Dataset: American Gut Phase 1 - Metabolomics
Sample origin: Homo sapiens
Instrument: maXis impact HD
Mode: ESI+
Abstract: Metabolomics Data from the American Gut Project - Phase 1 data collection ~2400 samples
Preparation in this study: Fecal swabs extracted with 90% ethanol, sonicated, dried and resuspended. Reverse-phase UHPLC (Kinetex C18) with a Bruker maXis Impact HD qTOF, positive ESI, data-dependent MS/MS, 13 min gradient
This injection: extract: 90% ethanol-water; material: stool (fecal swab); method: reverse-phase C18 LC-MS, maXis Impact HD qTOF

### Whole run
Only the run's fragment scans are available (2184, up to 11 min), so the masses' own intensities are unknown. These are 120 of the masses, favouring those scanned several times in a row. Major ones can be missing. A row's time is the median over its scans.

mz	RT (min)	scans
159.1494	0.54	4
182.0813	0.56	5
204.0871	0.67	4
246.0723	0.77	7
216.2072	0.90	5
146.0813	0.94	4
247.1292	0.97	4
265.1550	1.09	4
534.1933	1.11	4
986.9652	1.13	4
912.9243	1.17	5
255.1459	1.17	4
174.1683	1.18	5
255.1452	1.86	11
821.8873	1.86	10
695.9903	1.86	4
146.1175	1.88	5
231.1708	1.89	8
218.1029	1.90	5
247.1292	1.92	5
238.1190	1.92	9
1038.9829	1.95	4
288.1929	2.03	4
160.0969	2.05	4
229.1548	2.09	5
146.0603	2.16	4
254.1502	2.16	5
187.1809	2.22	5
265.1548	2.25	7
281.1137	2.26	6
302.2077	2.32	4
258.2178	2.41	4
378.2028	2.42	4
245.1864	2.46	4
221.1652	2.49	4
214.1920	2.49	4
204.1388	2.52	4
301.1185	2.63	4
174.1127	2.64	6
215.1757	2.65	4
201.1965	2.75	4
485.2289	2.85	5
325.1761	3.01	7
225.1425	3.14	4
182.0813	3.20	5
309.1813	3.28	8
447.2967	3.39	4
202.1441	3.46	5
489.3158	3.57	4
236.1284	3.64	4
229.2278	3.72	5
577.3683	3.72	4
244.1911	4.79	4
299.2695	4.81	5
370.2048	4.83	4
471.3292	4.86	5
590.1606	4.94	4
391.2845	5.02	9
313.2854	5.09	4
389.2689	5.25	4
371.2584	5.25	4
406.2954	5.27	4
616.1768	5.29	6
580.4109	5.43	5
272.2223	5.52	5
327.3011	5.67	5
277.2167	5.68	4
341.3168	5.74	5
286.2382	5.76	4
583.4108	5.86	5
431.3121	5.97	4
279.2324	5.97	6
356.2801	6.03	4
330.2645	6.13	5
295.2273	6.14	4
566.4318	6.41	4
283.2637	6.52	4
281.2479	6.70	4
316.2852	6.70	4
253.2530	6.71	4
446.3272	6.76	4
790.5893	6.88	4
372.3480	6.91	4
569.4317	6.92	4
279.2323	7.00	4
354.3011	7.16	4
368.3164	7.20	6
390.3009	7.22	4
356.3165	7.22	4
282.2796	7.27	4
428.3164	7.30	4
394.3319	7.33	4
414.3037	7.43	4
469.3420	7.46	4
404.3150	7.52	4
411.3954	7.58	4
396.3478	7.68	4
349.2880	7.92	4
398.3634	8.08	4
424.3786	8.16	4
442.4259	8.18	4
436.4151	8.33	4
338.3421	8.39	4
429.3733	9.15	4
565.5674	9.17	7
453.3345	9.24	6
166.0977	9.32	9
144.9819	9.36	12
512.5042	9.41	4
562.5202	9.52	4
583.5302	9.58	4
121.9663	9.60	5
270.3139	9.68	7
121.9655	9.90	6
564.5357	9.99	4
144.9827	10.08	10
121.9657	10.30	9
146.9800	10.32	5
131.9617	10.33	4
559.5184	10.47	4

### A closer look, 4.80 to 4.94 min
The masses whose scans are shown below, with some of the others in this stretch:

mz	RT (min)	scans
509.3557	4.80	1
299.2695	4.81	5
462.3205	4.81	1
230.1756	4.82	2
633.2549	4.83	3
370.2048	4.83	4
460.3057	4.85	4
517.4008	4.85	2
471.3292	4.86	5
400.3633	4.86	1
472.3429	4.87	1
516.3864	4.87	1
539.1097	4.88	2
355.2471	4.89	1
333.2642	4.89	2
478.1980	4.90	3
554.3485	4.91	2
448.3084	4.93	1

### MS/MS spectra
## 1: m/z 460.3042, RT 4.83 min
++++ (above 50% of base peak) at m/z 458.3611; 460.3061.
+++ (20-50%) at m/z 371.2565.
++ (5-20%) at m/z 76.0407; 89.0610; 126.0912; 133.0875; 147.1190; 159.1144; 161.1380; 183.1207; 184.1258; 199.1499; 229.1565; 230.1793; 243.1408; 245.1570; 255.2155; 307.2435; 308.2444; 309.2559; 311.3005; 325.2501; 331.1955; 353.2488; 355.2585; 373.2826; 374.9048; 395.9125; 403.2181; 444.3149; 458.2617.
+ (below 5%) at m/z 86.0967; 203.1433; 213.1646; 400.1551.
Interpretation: By mass alone: 126.0912 C7H12NO+, 86.0967 C5H12N+. Formula: undetermined. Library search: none.

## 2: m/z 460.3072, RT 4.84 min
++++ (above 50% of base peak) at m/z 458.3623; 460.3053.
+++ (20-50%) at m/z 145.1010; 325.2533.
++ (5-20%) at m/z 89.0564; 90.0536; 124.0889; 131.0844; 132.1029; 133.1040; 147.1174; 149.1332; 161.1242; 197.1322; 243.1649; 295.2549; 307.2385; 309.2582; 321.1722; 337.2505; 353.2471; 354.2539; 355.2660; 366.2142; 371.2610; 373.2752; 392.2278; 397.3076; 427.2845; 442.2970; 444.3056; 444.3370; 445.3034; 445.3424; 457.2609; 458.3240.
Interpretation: Ion formula probably C27H42NO5+. A better scan would help confirm this.

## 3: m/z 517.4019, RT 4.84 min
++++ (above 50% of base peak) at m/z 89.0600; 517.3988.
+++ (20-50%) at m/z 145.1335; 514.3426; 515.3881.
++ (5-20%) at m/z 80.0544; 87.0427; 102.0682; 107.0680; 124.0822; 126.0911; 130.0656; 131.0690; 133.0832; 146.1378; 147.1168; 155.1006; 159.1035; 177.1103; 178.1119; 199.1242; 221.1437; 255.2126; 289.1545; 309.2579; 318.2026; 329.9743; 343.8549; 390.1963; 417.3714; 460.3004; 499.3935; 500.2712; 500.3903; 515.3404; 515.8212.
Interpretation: By mass alone: 147.1168 C11H15+, 145.1335 C7H17N2O+, 130.0656 C9H8N+, 126.0911 C7H12NO+, 89.0600 C4H9O2+. Formula: undetermined. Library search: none.

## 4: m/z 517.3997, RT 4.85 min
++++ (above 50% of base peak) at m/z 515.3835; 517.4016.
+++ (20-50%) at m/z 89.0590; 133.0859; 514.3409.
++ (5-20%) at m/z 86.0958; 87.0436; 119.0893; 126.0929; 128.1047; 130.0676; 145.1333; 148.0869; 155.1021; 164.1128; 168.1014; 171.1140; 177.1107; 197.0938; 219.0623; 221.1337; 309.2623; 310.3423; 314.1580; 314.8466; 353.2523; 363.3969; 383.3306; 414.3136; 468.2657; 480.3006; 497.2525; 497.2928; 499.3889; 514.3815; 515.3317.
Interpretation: By mass alone: 148.0869 C8H10N3+, 145.1333 C7H17N2O+, 133.0859 C6H13O3+, 87.0436 C4H7O2+. Formula: undetermined. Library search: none.

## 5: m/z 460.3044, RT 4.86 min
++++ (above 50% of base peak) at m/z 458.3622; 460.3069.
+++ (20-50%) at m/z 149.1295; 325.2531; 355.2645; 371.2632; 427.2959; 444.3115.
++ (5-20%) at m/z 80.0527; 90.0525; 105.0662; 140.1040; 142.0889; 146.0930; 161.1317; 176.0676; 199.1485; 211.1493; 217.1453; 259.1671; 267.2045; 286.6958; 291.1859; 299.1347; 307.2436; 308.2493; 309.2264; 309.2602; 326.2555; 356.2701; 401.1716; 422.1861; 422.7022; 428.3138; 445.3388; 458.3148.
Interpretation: Ion formula probably C27H42NO5+. A better scan would help confirm this.

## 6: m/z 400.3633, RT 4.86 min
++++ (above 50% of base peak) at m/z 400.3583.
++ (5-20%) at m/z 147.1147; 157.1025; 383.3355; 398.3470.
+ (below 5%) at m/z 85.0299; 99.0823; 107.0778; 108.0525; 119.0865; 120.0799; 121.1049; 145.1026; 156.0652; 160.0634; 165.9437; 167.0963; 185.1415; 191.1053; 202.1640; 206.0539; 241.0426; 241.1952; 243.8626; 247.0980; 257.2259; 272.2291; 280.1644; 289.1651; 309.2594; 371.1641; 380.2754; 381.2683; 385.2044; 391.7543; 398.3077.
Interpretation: Mass differences fit NH3 to 383.3355. By mass alone: 156.0652 C7H10NO3+. Formula: undetermined. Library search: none.

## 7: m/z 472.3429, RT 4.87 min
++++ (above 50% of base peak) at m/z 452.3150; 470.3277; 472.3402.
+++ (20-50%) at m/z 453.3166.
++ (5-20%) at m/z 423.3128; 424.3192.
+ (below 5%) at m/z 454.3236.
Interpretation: Ion formula probably C29H46NO4+.

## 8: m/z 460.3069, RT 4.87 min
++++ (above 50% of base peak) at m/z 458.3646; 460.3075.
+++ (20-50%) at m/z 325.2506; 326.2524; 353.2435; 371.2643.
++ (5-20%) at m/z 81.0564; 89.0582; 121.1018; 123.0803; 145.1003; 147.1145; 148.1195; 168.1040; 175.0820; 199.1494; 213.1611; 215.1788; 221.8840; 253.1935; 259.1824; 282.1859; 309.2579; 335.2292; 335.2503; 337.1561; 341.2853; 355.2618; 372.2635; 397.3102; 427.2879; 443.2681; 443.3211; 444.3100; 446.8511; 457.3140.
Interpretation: Ion formula probably C27H42NO5+. A better scan would help confirm this.

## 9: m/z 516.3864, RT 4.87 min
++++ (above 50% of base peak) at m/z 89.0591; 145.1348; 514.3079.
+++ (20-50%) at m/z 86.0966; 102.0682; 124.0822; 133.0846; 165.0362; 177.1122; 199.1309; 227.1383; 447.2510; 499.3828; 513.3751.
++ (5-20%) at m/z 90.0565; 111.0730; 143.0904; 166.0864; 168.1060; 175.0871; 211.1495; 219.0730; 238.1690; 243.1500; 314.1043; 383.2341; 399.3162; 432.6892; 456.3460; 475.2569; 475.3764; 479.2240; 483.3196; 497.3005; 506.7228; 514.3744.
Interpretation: By mass alone: 166.0864 C9H12NO2+, 86.0966 C5H12N+. Formula: undetermined. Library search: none.

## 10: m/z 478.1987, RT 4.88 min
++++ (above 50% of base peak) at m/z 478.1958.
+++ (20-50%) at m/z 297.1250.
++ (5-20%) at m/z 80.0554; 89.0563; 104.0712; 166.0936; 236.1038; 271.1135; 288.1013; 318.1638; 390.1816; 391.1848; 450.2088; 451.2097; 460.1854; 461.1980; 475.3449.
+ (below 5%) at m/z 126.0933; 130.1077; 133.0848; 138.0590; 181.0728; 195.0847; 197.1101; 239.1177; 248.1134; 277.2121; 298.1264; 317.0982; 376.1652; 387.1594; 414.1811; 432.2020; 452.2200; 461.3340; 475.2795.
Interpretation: Ion formula probably C26H28N3O6+. A better scan would help confirm this.

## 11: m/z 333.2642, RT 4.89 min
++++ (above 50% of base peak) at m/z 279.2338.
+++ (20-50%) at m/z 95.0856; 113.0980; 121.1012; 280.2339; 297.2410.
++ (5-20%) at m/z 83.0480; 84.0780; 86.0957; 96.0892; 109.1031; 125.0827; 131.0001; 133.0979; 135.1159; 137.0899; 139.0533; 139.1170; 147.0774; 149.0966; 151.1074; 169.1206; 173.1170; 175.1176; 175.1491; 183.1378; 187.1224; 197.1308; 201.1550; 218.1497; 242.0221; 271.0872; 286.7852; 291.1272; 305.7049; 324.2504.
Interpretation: Ion formula probably C18H37O5+.

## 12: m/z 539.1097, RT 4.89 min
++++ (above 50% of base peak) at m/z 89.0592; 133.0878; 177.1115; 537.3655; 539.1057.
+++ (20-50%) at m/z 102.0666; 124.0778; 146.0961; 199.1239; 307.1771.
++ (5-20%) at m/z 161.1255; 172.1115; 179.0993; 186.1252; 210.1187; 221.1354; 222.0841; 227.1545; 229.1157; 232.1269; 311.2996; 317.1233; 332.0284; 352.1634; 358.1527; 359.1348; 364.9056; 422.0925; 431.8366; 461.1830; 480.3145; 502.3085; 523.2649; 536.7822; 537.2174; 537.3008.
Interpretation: By mass alone: 172.1115 C12H14N+, 146.0961 C10H12N+, 102.0666 C3H8N3O+, 89.0592 C4H9O2+. Formula: undetermined. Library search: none.

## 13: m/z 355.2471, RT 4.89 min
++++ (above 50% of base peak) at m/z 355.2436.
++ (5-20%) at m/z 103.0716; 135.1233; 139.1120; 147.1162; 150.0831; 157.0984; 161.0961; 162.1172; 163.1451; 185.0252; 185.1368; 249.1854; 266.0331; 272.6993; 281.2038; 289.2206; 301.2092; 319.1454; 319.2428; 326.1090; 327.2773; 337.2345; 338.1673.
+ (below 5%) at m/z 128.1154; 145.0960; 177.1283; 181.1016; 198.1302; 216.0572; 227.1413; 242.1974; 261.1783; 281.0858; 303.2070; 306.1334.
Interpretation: Ion formula probably C18H36NaO5+. This ion alone may not settle the call.

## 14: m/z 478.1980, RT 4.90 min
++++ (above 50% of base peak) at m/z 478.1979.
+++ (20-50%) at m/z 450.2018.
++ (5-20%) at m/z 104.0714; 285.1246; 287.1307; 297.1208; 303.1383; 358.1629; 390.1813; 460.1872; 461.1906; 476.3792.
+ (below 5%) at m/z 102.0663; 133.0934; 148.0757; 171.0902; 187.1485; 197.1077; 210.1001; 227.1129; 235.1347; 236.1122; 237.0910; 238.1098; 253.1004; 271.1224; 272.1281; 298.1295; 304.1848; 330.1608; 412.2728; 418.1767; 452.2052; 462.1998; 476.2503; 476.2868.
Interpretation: Ion formula probably C26H28N3O6+.
Fragment ions: 102.0663 C3H8N3O+; 104.0714 C4H10NO2+; 148.0757 C9H10NO+; 187.1485 C14H19+; 197.1077 C13H13N2+; 210.1001 C10H14N2O3+•; 235.1347 C17H17N+•; 236.1122 C9H18NO6+; 237.0910 C16H13O2+; 238.1098 C15H14N2O+•; 253.1004 C20H13+; 271.1224 C19H15N2+; 272.1281 C16H18NO3+; 287.1307 C20H17NO+•; 297.1208 C14H19NO6+•; 298.1295 C14H20NO6+ loss of C12H8N2; 303.1383 C21H19O2+ loss of C5H9N3O4; 330.1608 C21H20N3O+ loss of C5H8O5; 390.1813 C23H24N3O3+ loss of C3H4O3; 418.1767 C24H24N3O4+ loss of C2H4O2; 450.2018 C25H28N3O5+ loss of CO; 460.1872 C26H26N3O5+ loss of H2O; 478.1979 precursor

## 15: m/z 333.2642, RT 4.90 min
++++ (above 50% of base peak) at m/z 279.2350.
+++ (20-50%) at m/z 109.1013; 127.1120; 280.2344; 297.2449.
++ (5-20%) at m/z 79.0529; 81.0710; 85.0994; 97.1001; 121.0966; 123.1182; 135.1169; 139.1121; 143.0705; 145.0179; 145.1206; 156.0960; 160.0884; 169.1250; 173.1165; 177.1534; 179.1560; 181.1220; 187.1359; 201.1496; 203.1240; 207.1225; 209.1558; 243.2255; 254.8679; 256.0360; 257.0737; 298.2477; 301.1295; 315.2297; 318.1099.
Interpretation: Ion formula probably C18H37O5+.

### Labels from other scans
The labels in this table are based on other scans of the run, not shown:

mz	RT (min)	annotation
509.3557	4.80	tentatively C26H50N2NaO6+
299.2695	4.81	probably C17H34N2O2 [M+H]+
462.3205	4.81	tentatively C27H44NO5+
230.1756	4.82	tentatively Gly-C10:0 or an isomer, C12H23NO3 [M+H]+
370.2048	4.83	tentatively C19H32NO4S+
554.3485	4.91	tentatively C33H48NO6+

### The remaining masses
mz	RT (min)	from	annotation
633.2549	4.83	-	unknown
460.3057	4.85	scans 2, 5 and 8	tentatively C27H42NO5+
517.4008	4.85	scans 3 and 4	unknown
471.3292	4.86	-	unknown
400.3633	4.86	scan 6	unknown
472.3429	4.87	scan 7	tentatively C29H46NO4+
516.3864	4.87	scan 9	unknown
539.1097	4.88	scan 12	unknown
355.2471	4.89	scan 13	tentatively C18H36NaO5+
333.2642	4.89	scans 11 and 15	tentatively C18H37O5+
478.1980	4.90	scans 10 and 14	tentatively C26H28N3O6+
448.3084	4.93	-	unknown